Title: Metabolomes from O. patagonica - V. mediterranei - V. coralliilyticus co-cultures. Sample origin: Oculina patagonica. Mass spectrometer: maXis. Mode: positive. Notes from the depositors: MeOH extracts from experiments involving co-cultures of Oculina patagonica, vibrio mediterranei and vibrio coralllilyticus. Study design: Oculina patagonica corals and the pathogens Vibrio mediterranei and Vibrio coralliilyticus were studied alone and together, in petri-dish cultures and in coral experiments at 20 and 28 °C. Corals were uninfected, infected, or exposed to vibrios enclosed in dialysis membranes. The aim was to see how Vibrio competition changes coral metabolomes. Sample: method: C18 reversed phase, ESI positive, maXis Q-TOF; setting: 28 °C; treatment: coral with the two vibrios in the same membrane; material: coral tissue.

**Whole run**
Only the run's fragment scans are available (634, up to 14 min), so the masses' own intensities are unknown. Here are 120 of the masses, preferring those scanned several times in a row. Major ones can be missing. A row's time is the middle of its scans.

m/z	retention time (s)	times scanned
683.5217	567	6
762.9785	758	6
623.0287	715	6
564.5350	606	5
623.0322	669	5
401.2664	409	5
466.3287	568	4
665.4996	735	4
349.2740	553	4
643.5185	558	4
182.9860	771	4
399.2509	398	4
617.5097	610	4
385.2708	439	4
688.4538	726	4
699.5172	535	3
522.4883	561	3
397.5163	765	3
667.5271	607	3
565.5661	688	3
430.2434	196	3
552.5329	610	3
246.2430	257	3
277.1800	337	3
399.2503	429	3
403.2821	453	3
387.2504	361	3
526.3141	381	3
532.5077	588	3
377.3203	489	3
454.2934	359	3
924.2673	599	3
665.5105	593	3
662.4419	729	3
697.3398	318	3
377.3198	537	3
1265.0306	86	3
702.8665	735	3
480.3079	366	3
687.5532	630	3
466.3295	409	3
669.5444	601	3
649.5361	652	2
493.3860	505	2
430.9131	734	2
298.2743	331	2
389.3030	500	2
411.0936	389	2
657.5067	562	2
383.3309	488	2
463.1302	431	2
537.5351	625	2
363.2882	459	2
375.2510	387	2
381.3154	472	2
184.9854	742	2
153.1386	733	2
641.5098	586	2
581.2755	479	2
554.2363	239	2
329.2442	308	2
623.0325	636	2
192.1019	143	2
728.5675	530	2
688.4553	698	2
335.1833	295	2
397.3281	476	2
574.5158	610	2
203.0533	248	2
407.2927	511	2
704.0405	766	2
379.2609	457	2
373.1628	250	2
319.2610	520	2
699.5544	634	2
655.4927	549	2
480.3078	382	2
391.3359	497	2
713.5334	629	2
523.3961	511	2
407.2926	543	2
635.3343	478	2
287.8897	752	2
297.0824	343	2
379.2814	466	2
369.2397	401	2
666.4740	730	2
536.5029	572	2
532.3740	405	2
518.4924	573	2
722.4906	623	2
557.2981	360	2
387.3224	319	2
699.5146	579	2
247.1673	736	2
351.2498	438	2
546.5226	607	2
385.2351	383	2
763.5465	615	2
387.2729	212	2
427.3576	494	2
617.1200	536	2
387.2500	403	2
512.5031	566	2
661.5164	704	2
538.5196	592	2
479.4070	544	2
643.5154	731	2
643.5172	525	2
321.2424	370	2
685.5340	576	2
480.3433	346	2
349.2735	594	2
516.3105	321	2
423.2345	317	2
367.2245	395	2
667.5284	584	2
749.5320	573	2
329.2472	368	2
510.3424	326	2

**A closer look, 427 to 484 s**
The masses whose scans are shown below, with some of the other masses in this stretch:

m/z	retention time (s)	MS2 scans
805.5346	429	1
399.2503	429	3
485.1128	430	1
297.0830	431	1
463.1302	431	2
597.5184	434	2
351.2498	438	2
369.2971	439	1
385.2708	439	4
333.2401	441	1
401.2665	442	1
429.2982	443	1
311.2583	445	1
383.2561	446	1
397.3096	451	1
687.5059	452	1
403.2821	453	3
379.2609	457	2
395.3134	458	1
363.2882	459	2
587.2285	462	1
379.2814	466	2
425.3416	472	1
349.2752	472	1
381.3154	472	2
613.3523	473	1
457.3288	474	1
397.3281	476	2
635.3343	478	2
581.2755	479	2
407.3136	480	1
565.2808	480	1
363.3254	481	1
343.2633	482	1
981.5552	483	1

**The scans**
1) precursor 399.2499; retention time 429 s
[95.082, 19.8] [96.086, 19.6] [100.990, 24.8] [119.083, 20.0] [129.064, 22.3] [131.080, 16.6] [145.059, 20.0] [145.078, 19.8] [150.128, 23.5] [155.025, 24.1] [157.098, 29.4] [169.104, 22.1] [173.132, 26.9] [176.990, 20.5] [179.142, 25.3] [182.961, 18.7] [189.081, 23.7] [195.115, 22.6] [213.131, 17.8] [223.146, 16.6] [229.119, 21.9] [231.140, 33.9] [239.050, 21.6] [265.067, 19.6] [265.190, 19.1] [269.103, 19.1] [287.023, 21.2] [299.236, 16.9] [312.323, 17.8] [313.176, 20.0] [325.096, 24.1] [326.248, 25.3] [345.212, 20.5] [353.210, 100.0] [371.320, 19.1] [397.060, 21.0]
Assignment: Tentative composition C23H36NaO4+. Much of the strong signal is not assigned to this ion.

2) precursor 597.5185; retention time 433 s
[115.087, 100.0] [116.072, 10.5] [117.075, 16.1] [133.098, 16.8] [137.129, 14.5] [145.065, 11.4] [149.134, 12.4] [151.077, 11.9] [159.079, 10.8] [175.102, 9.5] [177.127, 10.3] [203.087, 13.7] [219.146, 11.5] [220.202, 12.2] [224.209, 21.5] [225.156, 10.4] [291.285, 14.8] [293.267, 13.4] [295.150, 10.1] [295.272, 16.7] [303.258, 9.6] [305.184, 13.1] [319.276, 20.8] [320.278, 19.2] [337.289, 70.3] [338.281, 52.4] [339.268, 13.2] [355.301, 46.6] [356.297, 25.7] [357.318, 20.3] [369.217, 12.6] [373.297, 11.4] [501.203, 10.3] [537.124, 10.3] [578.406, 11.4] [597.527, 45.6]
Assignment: Tentatively CCCCCCCCCCCCCCC(=O)OC(CCCCCCC)CCCCCCC(=O)NC(CCCN)C(=O)O or a related isomer (C35H68N2O5, [M+H]+).

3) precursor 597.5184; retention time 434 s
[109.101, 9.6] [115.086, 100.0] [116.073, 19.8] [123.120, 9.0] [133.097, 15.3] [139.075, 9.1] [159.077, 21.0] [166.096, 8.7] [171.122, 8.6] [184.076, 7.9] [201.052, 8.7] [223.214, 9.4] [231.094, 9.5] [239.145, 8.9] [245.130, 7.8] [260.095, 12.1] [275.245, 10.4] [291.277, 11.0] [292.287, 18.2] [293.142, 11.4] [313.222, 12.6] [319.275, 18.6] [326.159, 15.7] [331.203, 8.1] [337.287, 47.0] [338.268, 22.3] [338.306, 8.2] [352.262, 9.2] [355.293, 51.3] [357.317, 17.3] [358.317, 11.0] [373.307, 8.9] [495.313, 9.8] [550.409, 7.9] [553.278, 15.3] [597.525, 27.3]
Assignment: [M+H]+ of C35H68N2O5; probably CCCCCCCCCCCCCCC(=O)OC(CCCCCCC)CCCCCCC(=O)NC(CCCN)C(=O)O or a near isomer. Class: Carboxylic acids and derivatives.
Candidates for C35H68N2O5 [M+H]+, with the chance of each: CCCCCCCCCCCCCCC(=O)OC(CCCCCCC)CCCCCCC(=O)NC(CCCN)C(=O)O, p=0.18 | 5-amino-2-(9-undecanoyloxynonadecanoylamino)pentanoic acid, CCCCCCCCCCC(=O)OC(CCCCCCCCCC)CCCCCCCC(=O)NC(CCCN)C(=O)O, p=0.08 | 5-amino-2-(9-decanoyloxyicosanoylamino)pentanoic acid, CCCCCCCCCCCC(CCCCCCCC(=O)NC(CCCN)C(=O)O)OC(=O)CCCCCCCCC, p=0.06 | 5-amino-2-(9-dodecanoyloxyoctadecanoylamino)pentanoic acid, CCCCCCCCCCCC(=O)OC(CCCCCCCCC)CCCCCCCC(=O)NC(CCCN)C(=O)O, p=0.04 | CCCCCCCCCCCCC(=O)OC(CCCCCCCC)CCCCCCCC(=O)NC(CCCN)C(=O)O, p=0.04 | something else, p=0.60
Annotated peaks: 109.101 C8H13+ | 115.086 C5H11N2O+ | 133.097 C5H13N2O2+ | 139.075 C8H11O2+ | 159.077 C6H11N2O3+ | 184.076 C12H10NO+ | 239.145 C17H19O+ | 291.277 C19H35N2+ | 319.275 C20H35N2O+ | 337.287 C20H37N2O2+ | 338.268 C20H36NO3+ | 338.306 C21H40NO2+ | 355.293 C20H39N2O3+ | 373.307 C20H41N2O4+ | 597.525 C35H69N2O5+ precursor

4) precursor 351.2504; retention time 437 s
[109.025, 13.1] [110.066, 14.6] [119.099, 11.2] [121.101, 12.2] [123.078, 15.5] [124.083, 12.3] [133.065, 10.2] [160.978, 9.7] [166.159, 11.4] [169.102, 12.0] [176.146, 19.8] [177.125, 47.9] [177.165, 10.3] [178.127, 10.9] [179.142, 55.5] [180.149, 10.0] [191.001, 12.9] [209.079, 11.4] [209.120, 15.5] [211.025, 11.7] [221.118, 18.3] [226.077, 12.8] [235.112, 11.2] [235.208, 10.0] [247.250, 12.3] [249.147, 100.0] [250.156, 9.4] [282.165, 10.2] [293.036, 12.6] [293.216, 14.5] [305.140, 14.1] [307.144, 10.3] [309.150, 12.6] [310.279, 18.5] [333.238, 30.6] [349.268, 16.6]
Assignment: Low-mass fragments fit 121.101 C9H13+. Formula candidates: C16H35N2O6+ 0.14. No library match.

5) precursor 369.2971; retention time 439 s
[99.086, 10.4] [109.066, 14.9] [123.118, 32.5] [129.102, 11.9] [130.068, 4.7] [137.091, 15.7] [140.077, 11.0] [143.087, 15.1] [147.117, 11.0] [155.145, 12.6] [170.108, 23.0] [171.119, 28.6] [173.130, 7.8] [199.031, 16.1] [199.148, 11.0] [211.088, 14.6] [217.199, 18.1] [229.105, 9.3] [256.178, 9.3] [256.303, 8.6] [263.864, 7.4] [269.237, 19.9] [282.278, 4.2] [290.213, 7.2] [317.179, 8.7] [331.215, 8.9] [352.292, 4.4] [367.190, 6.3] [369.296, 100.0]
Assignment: Low-mass fragments fit 147.117 C11H15+, 143.087 C11H11+, 123.118 C9H15+, 109.066 C7H9O+. No formula scored well. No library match.

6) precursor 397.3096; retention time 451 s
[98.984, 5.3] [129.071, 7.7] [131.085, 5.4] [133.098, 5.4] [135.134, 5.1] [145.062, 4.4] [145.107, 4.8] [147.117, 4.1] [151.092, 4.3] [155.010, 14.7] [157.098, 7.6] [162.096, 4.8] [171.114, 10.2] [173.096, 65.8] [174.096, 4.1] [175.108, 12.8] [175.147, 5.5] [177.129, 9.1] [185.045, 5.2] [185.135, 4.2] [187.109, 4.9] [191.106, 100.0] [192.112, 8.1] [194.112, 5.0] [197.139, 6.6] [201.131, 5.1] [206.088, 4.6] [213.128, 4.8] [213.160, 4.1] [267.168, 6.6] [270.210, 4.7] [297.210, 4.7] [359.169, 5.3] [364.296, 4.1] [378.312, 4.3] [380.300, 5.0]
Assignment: Ion C27H41O2+, likely [M+H]+ of C27H40O2; structure open.
Annotated peaks: 131.085 C10H11+ | 147.117 C11H15+ | 173.096 C12H13O+ | 175.147 C13H19+ | 191.106 C12H15O2+ | 213.128 C15H17O+

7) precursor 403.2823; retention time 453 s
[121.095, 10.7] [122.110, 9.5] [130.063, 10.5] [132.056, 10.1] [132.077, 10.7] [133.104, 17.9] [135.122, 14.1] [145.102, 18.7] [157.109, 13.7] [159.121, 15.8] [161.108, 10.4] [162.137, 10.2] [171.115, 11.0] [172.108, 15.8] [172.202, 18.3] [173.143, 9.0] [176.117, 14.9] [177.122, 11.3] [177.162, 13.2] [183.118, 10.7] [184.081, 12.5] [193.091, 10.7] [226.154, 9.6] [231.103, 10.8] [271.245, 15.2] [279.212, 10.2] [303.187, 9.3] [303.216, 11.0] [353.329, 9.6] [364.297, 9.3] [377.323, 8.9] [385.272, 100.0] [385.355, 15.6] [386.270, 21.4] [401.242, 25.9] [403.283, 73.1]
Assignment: Neutral losses: H2O to 385.272. Low-mass fragments fit 145.102 C11H13+. No formula scored well. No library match.

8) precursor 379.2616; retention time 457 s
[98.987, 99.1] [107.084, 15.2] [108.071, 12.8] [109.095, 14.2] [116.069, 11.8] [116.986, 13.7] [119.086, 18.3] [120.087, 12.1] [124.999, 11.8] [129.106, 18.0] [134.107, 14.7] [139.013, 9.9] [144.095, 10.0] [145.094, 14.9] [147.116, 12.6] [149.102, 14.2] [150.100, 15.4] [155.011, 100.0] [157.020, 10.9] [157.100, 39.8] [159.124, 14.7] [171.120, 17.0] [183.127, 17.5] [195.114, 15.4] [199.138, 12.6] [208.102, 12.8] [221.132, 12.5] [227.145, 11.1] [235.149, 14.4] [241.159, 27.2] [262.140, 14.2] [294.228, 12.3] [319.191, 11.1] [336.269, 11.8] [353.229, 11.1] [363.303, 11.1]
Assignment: Low-mass fragments fit 139.013 C5H3N2O3+, 119.086 C9H11+. No formula scored well. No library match.

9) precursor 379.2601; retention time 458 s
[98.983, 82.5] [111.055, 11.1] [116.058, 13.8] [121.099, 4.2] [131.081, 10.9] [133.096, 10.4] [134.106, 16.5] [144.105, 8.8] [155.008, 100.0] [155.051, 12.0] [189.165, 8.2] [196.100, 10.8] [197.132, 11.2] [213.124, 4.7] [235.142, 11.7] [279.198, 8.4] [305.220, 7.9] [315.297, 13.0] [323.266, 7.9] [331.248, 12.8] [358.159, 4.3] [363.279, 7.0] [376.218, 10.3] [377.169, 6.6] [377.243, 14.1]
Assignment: Low-mass fragments fit 133.096 C5H13N2O2+, 131.081 C5H11N2O2+. No formula scored well. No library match.

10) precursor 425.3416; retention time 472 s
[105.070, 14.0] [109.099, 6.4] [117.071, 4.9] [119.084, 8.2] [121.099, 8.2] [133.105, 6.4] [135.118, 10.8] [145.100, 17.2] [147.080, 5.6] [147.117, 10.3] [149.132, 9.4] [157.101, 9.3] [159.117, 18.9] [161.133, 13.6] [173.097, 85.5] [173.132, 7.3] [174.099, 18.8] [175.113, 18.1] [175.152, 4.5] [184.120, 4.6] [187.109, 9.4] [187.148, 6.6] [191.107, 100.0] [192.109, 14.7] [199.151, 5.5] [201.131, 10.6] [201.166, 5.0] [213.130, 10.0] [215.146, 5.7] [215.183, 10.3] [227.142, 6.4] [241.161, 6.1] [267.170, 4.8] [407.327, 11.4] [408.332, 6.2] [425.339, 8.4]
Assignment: Ion C29H45O2+, likely [M+H]+ of C29H44O2; structure open. Class: Steroids and steroid derivatives.
Annotated peaks: 105.070 C8H9+ | 117.071 C9H9+ | 147.080 C10H11O+ | 147.117 C11H15+ | 149.132 C11H17+ | 157.101 C12H13+ | 159.117 C12H15+ | 161.133 C12H17+ | 173.097 C12H13O+ | 173.132 C13H17+ | 175.113 C12H15O+ | 187.148 C14H19+ | 191.107 C12H15O2+ | 227.142 C16H19O+ | 241.161 C17H21O+ | 425.339 C29H45O2+ precursor

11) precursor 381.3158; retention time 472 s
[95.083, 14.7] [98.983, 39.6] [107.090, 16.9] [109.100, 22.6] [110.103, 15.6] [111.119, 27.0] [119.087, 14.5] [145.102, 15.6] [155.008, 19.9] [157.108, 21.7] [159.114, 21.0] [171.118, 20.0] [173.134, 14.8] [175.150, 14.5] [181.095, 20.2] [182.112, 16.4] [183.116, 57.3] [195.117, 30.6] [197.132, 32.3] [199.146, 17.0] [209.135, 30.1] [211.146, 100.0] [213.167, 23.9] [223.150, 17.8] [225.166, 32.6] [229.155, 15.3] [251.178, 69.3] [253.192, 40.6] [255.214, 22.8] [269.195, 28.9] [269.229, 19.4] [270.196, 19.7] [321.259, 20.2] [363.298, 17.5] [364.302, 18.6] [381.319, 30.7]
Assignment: Tentative composition C27H41O+. Much of the strong signal is not assigned to this ion.

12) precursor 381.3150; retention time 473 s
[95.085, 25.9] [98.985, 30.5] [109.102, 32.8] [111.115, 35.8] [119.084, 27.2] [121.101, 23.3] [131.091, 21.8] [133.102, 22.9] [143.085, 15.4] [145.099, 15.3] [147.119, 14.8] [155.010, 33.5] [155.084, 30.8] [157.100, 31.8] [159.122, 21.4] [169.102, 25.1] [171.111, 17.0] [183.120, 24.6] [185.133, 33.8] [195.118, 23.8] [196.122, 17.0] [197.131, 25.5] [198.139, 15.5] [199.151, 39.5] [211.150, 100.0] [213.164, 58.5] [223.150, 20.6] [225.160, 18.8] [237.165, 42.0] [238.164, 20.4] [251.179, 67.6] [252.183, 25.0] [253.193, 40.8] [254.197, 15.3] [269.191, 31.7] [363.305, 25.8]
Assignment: Tentative composition C27H41O+.
Candidates, with the chance of each: Calcitriol, C=C1C(=CC=C2CCCC3(C)C2CCC3C(C)CCCC(C)(C)O)CC(O)CC1O as [M+H-2H2O]+, p=0.24 | CC(C=CC1CC1C)C1CCC2C3=CC=C4CC(O)CCC4(C)C3CCC21C as [M+H]+, p=0.07 | CC(=CC=CC(C)C1CCC2C3=CC=C4CCCCC4(C)C3CCC21C)CO as [M+H]+, p=0.06 | CC(CO)CC=CC(C)C1CCC2C3=CC=C4CCCCC4(C)C3=CCC21C as [M+H]+, p=0.05 | something else, p=0.58
Annotated peaks: 95.085 C7H11+ | 109.102 C8H13+ | 121.101 C9H13+ | 133.102 C10H13+ | 143.085 C11H11+ | 157.100 C12H13+ | 169.102 C13H13+ | 185.133 C14H17+ | 195.118 C15H15+ | 213.164 C16H21+ | 223.150 C17H19+ | 237.165 C18H21+ | 251.179 C19H23+ | 253.193 C19H25+ | 269.191 C19H25O+ | 363.305 C27H39+

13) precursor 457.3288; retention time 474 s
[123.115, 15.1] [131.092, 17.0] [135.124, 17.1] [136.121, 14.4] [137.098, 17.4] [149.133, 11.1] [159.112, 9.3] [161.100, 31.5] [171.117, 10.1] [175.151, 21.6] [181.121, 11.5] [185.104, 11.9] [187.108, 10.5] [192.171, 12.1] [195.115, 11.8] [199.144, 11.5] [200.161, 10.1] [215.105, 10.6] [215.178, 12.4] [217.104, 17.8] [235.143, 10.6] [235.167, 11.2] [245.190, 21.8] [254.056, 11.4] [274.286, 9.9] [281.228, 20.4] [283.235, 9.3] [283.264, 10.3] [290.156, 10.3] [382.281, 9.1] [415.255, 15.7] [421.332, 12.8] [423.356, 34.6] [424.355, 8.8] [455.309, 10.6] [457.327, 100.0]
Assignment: Low-mass fragments fit 171.117 C13H15+, 149.133 C11H17+. No formula scored well. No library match.

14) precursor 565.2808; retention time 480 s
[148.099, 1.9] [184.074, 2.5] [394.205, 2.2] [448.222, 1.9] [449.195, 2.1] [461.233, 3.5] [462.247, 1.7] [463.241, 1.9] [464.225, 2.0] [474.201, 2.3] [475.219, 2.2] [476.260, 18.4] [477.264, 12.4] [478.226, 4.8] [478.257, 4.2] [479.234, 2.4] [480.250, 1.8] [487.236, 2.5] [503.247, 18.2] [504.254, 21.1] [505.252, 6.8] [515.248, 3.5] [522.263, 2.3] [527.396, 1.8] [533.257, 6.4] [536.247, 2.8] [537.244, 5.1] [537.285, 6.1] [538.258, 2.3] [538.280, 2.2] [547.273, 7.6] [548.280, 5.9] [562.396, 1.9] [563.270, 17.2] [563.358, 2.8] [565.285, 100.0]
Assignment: Tentative composition C34H37N4O4+. Class: Tetrapyrroles and derivatives.
Annotated peaks: 448.222 C26H30N3O4+ | 449.195 C28H25N4O2+ | 461.233 C30H29N4O+ | 462.247 C32H32NO2+ | 463.241 C31H31N2O2+ | 464.225 C31H30NO3+ | 476.260 C33H34NO2+ | 477.264 C31H33N4O+ | 479.234 C31H31N2O3+ | 480.250 C32H34NO3+ | 487.236 C28H31N4O4+ | 503.247 C32H31N4O2+ | 505.252 C33H33N2O3+ | 515.248 C33H31N4O2+ | 533.257 C33H33N4O3+ | 537.285 C33H37N4O3+ | 547.273 C34H35N4O3+ | 565.285 C34H37N4O4+ precursor

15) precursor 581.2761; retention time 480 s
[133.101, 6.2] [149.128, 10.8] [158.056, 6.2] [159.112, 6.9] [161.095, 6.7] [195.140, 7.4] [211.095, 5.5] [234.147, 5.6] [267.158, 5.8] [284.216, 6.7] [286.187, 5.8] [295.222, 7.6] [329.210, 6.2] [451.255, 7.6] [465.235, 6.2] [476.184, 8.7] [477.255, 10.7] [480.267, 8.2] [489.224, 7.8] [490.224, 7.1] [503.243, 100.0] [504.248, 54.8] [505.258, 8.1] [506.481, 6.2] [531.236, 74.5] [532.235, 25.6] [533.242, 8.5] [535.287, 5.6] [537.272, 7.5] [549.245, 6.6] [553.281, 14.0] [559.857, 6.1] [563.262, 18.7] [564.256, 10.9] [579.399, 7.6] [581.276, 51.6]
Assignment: Ion C34H37N4O5+, likely [M+H]+ of C34H36N4O5; structure open. Class: Tetrapyrroles and derivatives.
Candidates for C34H36N4O5 [M+H]+, with the chance of each: C=Cc1c2[nH]c(c1C)C=C1CC(CCC(=O)O)C(=C3c4[nH]c(c(C)c4C(=O)C3C(=O)OC)C=c3[nH]c(c(C)c3CC)=C2)N1, p=0.11 | something else, p=0.89
Annotated peaks: 133.101 C10H13+ | 149.128 C6H17N2O2+ | 158.056 C5H8N3O3+ | 159.112 C7H15N2O2+ | 195.140 C12H19O2+ | 476.184 C31H26NO4+ | 477.255 C32H33N2O2+ | 480.267 C31H34N3O2+ | 503.243 C32H31N4O2+ | 504.248 C29H34N3O5+ | 505.258 C32H33N4O2+ | 531.236 C33H31N4O3+ | 549.245 C33H33N4O4+ | 553.281 C33H37N4O4+ | 563.262 C34H35N4O4+ | 581.276 C34H37N4O5+ precursor

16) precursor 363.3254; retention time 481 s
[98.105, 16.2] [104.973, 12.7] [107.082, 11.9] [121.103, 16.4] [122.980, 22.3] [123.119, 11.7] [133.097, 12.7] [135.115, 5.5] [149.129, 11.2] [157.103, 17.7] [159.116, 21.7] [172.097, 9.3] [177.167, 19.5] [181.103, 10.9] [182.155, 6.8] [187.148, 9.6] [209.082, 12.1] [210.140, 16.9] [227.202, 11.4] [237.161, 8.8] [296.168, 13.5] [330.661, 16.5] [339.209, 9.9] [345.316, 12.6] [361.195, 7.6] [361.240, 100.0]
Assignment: Tentative composition C24H43O2+. Much of the strong signal is not assigned to this ion.

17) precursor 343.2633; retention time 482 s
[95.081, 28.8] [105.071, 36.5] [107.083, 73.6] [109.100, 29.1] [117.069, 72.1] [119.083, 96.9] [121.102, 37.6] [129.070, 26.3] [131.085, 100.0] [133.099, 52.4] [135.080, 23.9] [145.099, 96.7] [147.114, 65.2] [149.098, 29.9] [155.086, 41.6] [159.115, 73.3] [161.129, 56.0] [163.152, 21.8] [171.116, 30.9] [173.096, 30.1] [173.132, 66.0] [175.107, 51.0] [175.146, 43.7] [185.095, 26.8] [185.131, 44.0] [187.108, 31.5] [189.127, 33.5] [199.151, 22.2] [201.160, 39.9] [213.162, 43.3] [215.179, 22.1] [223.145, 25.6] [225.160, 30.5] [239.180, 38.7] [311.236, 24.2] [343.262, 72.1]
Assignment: The ion is C23H35O2+. Much of the strong signal is not assigned to this ion.

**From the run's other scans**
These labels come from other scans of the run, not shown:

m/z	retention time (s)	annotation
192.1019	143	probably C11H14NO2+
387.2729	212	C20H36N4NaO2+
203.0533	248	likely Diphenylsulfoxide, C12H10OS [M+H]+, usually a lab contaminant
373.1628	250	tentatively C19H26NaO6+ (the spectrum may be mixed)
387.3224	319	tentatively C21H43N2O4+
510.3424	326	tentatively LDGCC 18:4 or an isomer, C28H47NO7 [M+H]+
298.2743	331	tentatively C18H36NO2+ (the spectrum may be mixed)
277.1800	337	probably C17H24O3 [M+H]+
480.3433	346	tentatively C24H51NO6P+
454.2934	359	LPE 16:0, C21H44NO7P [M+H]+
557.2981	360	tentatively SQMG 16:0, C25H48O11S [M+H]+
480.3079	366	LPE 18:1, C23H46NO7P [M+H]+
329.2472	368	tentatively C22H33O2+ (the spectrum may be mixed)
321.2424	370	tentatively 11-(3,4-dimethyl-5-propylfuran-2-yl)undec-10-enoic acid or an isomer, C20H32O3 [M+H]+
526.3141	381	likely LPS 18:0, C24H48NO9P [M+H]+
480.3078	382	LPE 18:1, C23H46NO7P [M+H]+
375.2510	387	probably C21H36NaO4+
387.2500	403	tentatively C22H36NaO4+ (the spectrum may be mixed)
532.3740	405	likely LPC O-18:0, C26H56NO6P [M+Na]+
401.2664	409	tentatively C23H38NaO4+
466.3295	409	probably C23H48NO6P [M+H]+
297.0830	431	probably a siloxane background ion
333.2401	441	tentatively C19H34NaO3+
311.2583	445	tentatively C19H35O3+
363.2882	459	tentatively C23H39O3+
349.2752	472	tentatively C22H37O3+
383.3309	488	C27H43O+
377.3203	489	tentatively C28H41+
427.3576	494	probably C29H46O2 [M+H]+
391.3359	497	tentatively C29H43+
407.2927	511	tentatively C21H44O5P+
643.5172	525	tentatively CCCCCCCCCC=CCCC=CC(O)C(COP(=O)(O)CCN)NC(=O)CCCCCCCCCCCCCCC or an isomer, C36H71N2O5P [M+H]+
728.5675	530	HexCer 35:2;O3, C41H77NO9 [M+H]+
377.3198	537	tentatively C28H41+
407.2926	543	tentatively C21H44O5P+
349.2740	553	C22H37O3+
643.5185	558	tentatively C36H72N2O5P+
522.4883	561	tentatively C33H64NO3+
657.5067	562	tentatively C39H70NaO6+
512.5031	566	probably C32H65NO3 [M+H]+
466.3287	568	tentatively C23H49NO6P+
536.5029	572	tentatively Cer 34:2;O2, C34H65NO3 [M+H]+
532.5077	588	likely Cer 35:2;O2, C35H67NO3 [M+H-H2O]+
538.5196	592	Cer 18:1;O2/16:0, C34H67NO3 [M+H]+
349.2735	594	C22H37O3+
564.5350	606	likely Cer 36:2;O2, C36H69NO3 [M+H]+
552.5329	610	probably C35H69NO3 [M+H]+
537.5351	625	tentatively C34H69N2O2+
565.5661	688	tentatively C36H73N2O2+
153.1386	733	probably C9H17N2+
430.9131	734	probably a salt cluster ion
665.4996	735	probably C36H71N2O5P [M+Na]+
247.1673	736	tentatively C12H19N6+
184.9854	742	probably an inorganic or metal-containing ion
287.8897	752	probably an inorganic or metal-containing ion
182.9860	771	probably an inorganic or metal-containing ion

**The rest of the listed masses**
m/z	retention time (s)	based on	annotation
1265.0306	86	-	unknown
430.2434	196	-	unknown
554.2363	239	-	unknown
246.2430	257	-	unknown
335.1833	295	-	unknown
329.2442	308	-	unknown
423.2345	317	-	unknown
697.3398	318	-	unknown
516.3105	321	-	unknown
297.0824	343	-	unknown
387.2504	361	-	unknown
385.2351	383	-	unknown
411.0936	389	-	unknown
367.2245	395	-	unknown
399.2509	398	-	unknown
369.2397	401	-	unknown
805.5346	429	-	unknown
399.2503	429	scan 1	tentatively C23H36NaO4+ (the spectrum may be mixed)
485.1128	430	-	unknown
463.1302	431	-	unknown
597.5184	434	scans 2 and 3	likely CCCCCCCCCCCCCCC(=O)OC(CCCCCCC)CCCCCCC(=O)NC(CCCN)C(=O)O or an isomer, C35H68N2O5 [M+H]+
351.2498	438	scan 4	unknown
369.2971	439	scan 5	unknown
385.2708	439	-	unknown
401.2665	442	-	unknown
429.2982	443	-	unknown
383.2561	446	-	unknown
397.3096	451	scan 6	probably C27H40O2 [M+H]+
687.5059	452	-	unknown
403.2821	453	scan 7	unknown
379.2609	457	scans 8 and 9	unknown
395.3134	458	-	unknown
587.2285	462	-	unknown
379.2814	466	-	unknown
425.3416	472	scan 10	probably C29H44O2 [M+H]+
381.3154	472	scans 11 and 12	tentatively C27H41O+ (the spectrum may be mixed)
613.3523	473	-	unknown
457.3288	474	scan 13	unknown
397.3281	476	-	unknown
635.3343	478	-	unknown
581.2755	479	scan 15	probably C34H36N4O5 [M+H]+
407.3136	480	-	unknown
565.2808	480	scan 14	tentatively C34H37N4O4+
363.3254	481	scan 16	tentatively C24H43O2+ (the spectrum may be mixed)
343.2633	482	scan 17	probably C23H35O2+ (the spectrum may be mixed)
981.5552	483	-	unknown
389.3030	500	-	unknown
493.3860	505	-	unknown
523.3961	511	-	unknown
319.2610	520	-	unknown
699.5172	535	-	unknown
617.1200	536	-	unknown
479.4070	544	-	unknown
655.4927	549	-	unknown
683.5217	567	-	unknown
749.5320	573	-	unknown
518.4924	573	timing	probably [M+H-H2O]+ of the molecule that gives 536.5029 (tentatively Cer 34:2;O2)
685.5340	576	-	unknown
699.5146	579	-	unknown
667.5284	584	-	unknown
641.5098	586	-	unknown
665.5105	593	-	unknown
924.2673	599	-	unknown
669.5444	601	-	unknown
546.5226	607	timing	probably [M+H-H2O]+ of the molecule that gives 564.5350 (likely Cer 36:2;O2)
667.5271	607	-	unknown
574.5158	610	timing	probably [M+Na]+ of the molecule that gives 552.5329 (C35H69NO3)
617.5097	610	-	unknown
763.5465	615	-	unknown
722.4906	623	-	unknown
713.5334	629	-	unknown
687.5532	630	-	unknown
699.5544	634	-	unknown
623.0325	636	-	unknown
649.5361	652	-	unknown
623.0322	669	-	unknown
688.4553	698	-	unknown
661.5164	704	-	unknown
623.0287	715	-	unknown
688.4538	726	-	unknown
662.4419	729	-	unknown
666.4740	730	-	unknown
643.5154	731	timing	probably [M+H]+ of the molecule that gives 665.4996 (C36H71N2O5P)
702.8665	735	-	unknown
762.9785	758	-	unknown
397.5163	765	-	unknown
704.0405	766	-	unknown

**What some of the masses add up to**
- At 572 s, 2 masses probably come from one molecule, tentatively Cer 34:2;O2 (C34H65NO3): 536.5029 [M+H]+ and 518.4924 [M+H-H2O]+.
- At 606 s, 2 masses probably come from one molecule, likely Cer 36:2;O2 (C36H69NO3): 564.5350 [M+H]+ and 546.5226 [M+H-H2O]+.
- At 610 s, 2 masses probably come from one molecule, C35H69NO3: 552.5329 [M+H]+ and 574.5158 [M+Na]+.
- At 735 s, 2 masses probably come from one molecule, C36H71N2O5P: 665.4996 [M+Na]+ and 643.5154 [M+H]+.